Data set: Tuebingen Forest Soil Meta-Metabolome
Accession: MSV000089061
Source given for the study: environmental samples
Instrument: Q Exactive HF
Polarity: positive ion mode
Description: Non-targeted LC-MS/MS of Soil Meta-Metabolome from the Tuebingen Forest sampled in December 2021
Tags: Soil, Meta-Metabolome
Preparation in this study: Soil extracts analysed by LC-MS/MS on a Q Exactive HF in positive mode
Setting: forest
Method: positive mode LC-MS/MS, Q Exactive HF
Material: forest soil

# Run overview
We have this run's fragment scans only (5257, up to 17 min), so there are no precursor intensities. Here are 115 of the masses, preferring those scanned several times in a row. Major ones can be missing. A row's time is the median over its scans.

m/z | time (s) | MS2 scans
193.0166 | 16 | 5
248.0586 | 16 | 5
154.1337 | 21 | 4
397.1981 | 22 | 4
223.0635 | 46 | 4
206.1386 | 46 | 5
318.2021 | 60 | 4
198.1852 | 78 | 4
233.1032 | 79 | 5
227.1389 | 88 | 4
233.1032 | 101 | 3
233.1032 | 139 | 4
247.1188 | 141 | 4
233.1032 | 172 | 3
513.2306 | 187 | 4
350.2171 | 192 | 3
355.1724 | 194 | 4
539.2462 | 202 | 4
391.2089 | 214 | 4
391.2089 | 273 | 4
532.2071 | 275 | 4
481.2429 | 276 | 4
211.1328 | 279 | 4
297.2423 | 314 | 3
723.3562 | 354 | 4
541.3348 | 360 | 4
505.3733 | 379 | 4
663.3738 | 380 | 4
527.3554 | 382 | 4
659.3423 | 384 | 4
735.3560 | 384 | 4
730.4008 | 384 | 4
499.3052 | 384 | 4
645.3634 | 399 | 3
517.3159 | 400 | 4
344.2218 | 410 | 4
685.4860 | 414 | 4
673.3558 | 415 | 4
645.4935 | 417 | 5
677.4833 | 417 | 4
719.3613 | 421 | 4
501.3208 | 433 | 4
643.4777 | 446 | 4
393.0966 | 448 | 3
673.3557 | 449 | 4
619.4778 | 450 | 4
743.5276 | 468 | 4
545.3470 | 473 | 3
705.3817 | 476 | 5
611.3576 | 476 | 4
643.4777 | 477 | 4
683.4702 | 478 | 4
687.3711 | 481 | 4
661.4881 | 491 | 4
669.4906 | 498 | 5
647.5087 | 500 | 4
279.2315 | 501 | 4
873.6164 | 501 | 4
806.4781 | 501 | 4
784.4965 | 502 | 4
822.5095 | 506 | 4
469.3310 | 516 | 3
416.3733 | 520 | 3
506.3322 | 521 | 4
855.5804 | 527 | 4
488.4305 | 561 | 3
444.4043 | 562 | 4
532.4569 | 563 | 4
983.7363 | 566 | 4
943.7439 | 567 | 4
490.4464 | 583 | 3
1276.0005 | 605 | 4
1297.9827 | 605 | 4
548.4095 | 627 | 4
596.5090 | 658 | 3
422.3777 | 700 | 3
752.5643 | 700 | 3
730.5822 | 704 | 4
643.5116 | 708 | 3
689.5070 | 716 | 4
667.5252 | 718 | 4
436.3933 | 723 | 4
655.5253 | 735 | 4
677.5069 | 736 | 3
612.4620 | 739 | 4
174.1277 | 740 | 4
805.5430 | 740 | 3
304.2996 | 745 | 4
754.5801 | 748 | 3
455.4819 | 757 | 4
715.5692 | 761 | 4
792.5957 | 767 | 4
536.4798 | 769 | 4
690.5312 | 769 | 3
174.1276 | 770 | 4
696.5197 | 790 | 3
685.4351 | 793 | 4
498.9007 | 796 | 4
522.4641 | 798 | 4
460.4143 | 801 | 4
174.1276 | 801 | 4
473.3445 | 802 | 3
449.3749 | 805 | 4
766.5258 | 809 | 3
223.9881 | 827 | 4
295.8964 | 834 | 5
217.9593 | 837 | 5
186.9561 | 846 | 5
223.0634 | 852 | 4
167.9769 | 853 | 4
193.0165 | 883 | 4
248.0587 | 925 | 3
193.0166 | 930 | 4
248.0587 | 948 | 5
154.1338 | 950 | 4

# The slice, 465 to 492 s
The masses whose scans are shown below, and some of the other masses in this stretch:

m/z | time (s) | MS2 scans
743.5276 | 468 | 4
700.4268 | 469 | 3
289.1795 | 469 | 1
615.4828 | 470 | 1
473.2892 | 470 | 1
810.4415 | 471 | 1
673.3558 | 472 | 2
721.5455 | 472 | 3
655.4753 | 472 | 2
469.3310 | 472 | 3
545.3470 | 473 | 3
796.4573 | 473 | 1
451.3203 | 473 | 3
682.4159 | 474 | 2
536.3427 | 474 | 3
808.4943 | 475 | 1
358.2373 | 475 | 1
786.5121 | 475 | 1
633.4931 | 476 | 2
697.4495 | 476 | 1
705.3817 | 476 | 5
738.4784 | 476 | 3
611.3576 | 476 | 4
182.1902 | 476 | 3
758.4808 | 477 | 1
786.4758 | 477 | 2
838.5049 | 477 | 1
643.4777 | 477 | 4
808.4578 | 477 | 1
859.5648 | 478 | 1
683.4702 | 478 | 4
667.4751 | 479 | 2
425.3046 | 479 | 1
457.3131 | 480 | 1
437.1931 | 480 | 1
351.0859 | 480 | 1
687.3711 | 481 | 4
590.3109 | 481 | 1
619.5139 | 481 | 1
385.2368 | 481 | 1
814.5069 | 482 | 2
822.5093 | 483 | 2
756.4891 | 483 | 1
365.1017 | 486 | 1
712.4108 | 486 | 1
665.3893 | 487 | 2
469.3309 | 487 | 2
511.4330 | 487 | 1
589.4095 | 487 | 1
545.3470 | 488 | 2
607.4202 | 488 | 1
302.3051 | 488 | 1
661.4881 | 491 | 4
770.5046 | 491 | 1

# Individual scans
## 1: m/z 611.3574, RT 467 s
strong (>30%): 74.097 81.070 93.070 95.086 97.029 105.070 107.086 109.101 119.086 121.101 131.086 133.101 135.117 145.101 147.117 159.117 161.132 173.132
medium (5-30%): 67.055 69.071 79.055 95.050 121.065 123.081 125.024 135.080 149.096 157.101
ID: Low-mass fragments fit 173.132 C13H17+, 161.132 C12H17+, 157.101 C12H13+, 149.096 C10H13O+, 135.080 C9H11O+, 125.024 C6H5O3+, 123.081 C8H11O+, 121.065 C8H9O+, 119.086 C9H11+, 109.101 C8H13+, 107.086 C8H11+, 105.070 C8H9+, 97.029 C5H5O2+, 95.086 C7H11+, 95.050 C6H7O+, 93.070 C7H9+, 81.070 C6H9+, 79.055 C6H7+.

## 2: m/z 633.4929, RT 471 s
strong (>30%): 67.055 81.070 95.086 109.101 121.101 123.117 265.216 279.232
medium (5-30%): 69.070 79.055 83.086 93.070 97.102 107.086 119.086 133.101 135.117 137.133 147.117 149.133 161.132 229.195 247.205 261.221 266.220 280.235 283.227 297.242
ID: Formula candidates: C35H69O9+ 0.74. The first would be C35H68O9 as [M+H]+. Under C35H69O9+: fragment formulas: 297.242 C18H33O3+, 283.227 C17H31O3+, 279.232 C18H31O2+, 265.216 C17H29O2+, 261.221 C18H29O+, 247.205 C17H27O+, 229.195 C17H25+, 161.132 C12H17+, 149.133 C11H17+, 137.133 C10H17+, 119.086 C9H11+, 109.101 C8H13+, 107.086 C8H11+, 97.102 C7H13+, 95.086 C7H11+, 93.070 C7H9+, 83.086 C6H11+, 81.070 C6H9+, 79.055 C6H7+, 69.070 C5H9+, 67.055 C5H7+.

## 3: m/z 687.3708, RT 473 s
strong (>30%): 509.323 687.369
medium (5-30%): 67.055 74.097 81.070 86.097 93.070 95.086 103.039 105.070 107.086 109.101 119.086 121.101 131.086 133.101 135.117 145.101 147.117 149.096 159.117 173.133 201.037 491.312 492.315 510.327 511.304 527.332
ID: Low-mass fragments fit 173.133 C13H17+, 149.096 C10H13O+, 119.086 C9H11+, 109.101 C8H13+, 107.086 C8H11+, 105.070 C8H9+, 103.039 C4H7O3+, 95.086 C7H11+, 93.070 C7H9+, 86.097 C5H12N+, 81.070 C6H9+, 74.097 C4H12N+.

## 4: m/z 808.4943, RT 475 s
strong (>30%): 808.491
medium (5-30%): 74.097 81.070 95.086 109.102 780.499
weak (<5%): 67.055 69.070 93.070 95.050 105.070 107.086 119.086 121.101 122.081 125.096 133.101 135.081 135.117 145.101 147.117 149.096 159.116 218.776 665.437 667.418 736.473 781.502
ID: Precursor loses CO to 780.499. Low-mass fragments fit 149.096 C10H13O+, 135.081 C9H11O+, 125.096 C8H13O+, 122.081 C4H12NO3+, 119.086 C9H11+, 109.102 C8H13+, 107.086 C8H11+, 105.070 C8H9+, 95.086 C7H11+, 95.050 C6H7O+, 93.070 C7H9+, 81.070 C6H9+, 69.070 C5H9+, 67.055 C5H7+.

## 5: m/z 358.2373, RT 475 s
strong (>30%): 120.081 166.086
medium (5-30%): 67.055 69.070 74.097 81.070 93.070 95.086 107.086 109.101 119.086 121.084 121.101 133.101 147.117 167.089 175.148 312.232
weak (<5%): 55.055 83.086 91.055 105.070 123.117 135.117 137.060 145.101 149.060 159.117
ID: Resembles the [M+H]+ spectrum of FA 12:1 amide of phenylalanine (m/z 346.2377); the precursor differs by +C. Likely C22H31NO3, observed as [M+H]+. The link is tentative.
Peak formulas, by exact mass: m/z 55.055 C4H7+; m/z 67.055 C5H7+; m/z 69.070 C5H9+; m/z 81.070 C6H9+; m/z 83.086 C6H11+; m/z 91.055 C7H7+; m/z 93.070 C7H9+; m/z 95.086 C7H11+; m/z 105.070 C8H9+; m/z 107.086 C8H11+; m/z 109.101 C8H13+; m/z 119.086 C9H11+; m/z 120.081 C8H10N+; m/z 149.060 C9H9O2+; m/z 166.086 C9H12NO2+; m/z 175.148 C13H19+; m/z 312.232 C21H30NO+

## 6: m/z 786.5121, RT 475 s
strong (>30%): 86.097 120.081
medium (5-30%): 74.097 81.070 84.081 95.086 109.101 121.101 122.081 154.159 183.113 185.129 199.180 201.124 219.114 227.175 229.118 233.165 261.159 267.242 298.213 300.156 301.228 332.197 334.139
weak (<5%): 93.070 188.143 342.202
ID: Low-mass fragments fit 154.159 C10H20N+, 122.081 C4H12NO3+, 120.081 C8H10N+, 109.101 C8H13+, 95.086 C7H11+, 86.097 C5H12N+, 84.081 C5H10N+, 81.070 C6H9+.

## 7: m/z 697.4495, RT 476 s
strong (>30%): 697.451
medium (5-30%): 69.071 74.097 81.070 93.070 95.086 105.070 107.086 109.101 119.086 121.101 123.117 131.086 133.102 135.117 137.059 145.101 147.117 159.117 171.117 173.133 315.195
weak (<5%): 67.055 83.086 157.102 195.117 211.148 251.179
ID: Low-mass fragments fit 173.133 C13H17+, 171.117 C13H15+, 157.102 C12H13+, 119.086 C9H11+, 109.101 C8H13+, 107.086 C8H11+, 105.070 C8H9+, 95.086 C7H11+, 93.070 C7H9+, 83.086 C6H11+, 81.070 C6H9+.

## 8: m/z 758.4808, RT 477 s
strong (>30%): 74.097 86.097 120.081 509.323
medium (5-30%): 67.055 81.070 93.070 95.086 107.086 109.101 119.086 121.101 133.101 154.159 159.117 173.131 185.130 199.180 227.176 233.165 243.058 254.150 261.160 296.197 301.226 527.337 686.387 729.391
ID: Low-mass fragments fit 154.159 C10H20N+, 120.081 C8H10N+, 119.086 C9H11+, 109.101 C8H13+, 107.086 C8H11+, 95.086 C7H11+, 93.070 C7H9+, 86.097 C5H12N+.

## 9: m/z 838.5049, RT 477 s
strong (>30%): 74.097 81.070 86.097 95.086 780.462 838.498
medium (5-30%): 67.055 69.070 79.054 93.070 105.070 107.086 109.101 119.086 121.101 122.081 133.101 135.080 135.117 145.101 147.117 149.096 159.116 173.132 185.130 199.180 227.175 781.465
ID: Low-mass fragments fit 135.080 C9H11O+, 122.081 C4H12NO3+, 119.086 C9H11+, 109.101 C8H13+, 107.086 C8H11+, 105.070 C8H9+, 95.086 C7H11+, 93.070 C7H9+, 86.097 C5H12N+, 81.070 C6H9+, 79.054 C6H7+, 69.070 C5H9+.

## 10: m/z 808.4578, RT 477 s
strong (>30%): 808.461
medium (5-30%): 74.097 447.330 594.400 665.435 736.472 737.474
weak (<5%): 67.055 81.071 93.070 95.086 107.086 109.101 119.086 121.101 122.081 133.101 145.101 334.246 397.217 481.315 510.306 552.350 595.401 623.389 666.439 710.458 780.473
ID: Low-mass fragments fit 122.081 C4H12NO3+, 119.086 C9H11+, 109.101 C8H13+, 107.086 C8H11+, 95.086 C7H11+, 93.070 C7H9+, 74.097 C4H12N+.

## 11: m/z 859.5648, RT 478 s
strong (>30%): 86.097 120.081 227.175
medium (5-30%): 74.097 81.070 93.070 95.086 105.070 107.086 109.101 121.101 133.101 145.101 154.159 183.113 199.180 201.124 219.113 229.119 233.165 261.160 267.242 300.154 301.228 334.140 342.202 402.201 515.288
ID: Low-mass fragments fit 154.159 C10H20N+, 120.081 C8H10N+, 109.101 C8H13+, 107.086 C8H11+, 105.070 C8H9+, 95.086 C7H11+, 93.070 C7H9+, 86.097 C5H12N+, 81.070 C6H9+, 74.097 C4H12N+.

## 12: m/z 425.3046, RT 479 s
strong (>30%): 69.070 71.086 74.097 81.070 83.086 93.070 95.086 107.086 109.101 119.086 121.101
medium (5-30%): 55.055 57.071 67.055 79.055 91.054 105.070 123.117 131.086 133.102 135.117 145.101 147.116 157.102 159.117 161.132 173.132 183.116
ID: Low-mass fragments fit 157.102 C12H13+, 119.086 C9H11+, 109.101 C8H13+, 107.086 C8H11+, 105.070 C8H9+, 95.086 C7H11+, 93.070 C7H9+, 91.054 C7H7+, 81.070 C6H9+, 74.097 C4H12N+, 71.086 C5H11+.

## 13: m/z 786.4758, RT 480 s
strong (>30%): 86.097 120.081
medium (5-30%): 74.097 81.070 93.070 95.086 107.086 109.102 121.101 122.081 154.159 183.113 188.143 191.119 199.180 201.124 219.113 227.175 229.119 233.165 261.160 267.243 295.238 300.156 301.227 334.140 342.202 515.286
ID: Low-mass fragments fit 154.159 C10H20N+, 122.081 C4H12NO3+, 120.081 C8H10N+, 109.102 C8H13+, 107.086 C8H11+, 95.086 C7H11+, 93.070 C7H9+, 86.097 C5H12N+, 81.070 C6H9+.

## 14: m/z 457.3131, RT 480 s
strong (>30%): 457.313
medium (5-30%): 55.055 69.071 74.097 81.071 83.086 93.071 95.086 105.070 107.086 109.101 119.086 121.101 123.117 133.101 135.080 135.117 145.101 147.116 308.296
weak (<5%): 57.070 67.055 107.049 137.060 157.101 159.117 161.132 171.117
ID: Low-mass fragments fit 171.117 C13H15+, 161.132 C12H17+, 157.101 C12H13+, 135.080 C9H11O+, 119.086 C9H11+, 109.101 C8H13+, 107.086 C8H11+, 107.049 C7H7O+, 105.070 C8H9+, 95.086 C7H11+, 83.086 C6H11+, 74.097 C4H12N+.

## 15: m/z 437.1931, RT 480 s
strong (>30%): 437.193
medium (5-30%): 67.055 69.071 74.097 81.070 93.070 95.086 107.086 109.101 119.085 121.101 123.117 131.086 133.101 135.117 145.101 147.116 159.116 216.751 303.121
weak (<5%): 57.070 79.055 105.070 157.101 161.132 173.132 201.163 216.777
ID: Ion formula probably C24H30NaO6+.
Peak formulas, by exact mass: m/z 57.070 C4H9+; m/z 67.055 C5H7+; m/z 69.071 C5H9+; m/z 79.055 C6H7+; m/z 81.070 C6H9+; m/z 93.070 C7H9+; m/z 95.086 C7H11+; m/z 105.070 C8H9+; m/z 107.086 C8H11+; m/z 109.101 C8H13+; m/z 119.085 C9H11+; m/z 157.101 C12H13+; m/z 161.132 C12H17+; m/z 173.132 C13H17+; m/z 201.163 C15H21+; m/z 303.121 C15H20NaO5+; m/z 437.193 precursor

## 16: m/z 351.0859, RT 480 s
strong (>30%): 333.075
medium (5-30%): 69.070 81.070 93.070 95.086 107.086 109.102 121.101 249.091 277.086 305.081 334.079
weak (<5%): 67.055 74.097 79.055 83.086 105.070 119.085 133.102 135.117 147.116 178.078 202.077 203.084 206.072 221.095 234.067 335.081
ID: C20H15O6+; most likely C20H14O6 as [M+H]+. No structure assigned.
Peak formulas, by exact mass: m/z 67.055 C5H7+; m/z 79.055 C6H7+; m/z 249.091 C17H13O2+; m/z 277.086 C18H13O3+; m/z 305.081 C19H13O4+; m/z 333.075 C20H13O5+

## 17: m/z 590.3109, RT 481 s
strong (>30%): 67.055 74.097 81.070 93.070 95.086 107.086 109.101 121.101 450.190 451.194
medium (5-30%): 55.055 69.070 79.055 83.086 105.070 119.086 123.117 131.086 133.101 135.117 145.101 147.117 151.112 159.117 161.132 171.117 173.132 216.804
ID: Low-mass fragments fit 173.132 C13H17+, 171.117 C13H15+, 161.132 C12H17+, 151.112 C10H15O+, 119.086 C9H11+, 109.101 C8H13+, 107.086 C8H11+, 105.070 C8H9+, 95.086 C7H11+, 93.070 C7H9+, 83.086 C6H11+, 81.070 C6H9+, 79.055 C6H7+.

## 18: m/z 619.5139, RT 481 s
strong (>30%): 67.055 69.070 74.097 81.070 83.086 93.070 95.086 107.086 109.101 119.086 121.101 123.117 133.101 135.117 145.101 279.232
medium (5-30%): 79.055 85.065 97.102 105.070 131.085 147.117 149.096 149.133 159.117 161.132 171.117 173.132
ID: Low-mass fragments fit 171.117 C13H15+, 161.132 C12H17+, 149.133 C11H17+, 119.086 C9H11+, 109.101 C8H13+, 107.086 C8H11+, 105.070 C8H9+, 97.102 C7H13+, 95.086 C7H11+, 93.070 C7H9+, 85.065 C5H9O+, 83.086 C6H11+, 81.070 C6H9+, 79.055 C6H7+, 74.097 C4H12N+.

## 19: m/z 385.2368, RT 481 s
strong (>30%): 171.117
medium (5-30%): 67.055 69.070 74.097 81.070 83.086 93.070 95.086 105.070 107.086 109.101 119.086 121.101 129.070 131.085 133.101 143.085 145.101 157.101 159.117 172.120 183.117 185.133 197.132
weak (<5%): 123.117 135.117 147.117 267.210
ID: C24H33O4+; most likely C24H32O4 as [M+H]+. No structure assigned. Likely class: Prenol lipids.
Peak formulas, by exact mass: m/z 67.055 C5H7+; m/z 69.070 C5H9+; m/z 81.070 C6H9+; m/z 83.086 C6H11+; m/z 93.070 C7H9+; m/z 95.086 C7H11+; m/z 105.070 C8H9+; m/z 107.086 C8H11+; m/z 109.101 C8H13+; m/z 119.086 C9H11+; m/z 129.070 C10H9+; m/z 143.085 C11H11+; m/z 157.101 C12H13+; m/z 171.117 C13H15+; m/z 183.117 C14H15+; m/z 185.133 C14H17+; m/z 197.132 C15H17+
Possible structures (probability): Abiesadine i, CC(C)(O)c1ccc2c(c1)CCC1C(C)(COC(=O)CCC(=O)O)CCCC21C as [M+H-H2O]+, p=0.09; C=C(C)c1ccc2c(c1)CCC1C(C)(COC(=O)CCC(=O)O)CCCC21C as [M+H]+ (in silico), p=0.03; none of these, p=0.88

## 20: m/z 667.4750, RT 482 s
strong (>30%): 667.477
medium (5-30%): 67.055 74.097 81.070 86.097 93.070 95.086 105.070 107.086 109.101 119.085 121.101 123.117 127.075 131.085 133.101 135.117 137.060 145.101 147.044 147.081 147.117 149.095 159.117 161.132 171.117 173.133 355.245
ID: Low-mass fragments fit 173.133 C13H17+, 171.117 C13H15+, 161.132 C12H17+, 137.060 C8H9O2+, 127.075 C7H11O2+, 119.085 C9H11+, 109.101 C8H13+, 107.086 C8H11+, 105.070 C8H9+, 95.086 C7H11+, 93.070 C7H9+, 81.070 C6H9+, 74.097 C4H12N+.

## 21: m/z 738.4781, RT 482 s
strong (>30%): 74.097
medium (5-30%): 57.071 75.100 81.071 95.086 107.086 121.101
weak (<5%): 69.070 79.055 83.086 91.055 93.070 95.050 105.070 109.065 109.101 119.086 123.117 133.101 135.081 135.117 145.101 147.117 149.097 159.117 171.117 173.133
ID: Formula candidates: C40H68NO11+ 0.63. Under C40H68NO11+: assigned ions: 109.101 C8H13+, 107.086 C8H11+, 95.086 C7H11+, 93.070 C7H9+, 81.071 C6H9+, 74.097 C4H12N+, 57.071 C4H9+.

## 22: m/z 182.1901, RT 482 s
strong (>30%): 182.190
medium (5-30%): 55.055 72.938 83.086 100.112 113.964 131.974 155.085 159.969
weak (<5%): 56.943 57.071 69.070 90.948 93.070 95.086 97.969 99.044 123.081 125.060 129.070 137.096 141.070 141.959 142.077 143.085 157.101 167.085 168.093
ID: The ion is C12H24N+.

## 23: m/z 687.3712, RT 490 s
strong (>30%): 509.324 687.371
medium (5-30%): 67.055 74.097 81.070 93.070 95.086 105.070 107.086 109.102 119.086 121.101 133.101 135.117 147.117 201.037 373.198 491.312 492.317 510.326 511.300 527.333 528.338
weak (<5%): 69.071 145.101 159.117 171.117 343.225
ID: C36H56NaO11+; most likely C36H56O11 as [M+Na]+. No structure assigned.
Peak formulas, by exact mass: m/z 67.055 C5H7+; m/z 69.071 C5H9+; m/z 81.070 C6H9+; m/z 93.070 C7H9+; m/z 95.086 C7H11+; m/z 105.070 C8H9+; m/z 107.086 C8H11+; m/z 109.102 C8H13+; m/z 119.086 C9H11+; m/z 171.117 C13H15+; m/z 201.037 C6H10NaO6+; m/z 343.225 C20H32NaO3+; m/z 373.198 C20H30NaO5+; m/z 491.312 C30H44NaO4+; m/z 509.324 C30H46NaO5+; m/z 687.371 precursor

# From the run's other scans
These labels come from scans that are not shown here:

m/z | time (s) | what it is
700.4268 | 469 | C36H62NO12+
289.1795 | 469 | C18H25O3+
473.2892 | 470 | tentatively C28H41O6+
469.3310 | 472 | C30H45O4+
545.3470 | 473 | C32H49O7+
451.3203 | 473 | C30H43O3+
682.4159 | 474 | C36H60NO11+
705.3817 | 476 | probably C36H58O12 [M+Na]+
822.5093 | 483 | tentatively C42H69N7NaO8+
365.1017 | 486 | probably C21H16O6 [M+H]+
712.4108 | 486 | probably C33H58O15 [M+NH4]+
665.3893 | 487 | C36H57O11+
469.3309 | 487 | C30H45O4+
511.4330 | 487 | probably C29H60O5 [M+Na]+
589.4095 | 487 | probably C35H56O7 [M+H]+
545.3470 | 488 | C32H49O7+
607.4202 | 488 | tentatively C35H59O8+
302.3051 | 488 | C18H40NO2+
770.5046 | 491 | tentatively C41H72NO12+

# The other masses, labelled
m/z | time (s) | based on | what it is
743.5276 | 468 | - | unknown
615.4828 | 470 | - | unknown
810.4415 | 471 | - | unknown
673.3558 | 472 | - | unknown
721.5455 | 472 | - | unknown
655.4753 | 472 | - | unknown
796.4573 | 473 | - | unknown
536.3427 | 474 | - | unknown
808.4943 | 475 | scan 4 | unknown
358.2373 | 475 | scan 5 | probably C22H31NO3 [M+H]+
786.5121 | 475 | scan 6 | unknown
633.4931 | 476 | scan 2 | unknown
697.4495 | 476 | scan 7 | unknown
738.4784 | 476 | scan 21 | unknown
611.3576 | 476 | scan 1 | unknown
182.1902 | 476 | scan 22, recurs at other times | probably C12H24N+ (perhaps background, or a peak's tail)
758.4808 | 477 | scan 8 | unknown
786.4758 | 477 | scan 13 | unknown
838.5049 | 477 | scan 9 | unknown
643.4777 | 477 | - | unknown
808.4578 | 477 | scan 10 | unknown
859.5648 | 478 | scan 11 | unknown
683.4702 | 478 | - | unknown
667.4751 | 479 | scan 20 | unknown
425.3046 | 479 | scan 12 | unknown
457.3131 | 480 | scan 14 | unknown
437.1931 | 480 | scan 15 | tentatively C24H30NaO6+
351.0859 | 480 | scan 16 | probably C20H14O6 [M+H]+
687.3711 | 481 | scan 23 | probably C36H56O11 [M+Na]+
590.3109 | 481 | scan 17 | unknown
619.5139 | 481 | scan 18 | unknown
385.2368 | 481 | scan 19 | probably C24H32O4 [M+H]+
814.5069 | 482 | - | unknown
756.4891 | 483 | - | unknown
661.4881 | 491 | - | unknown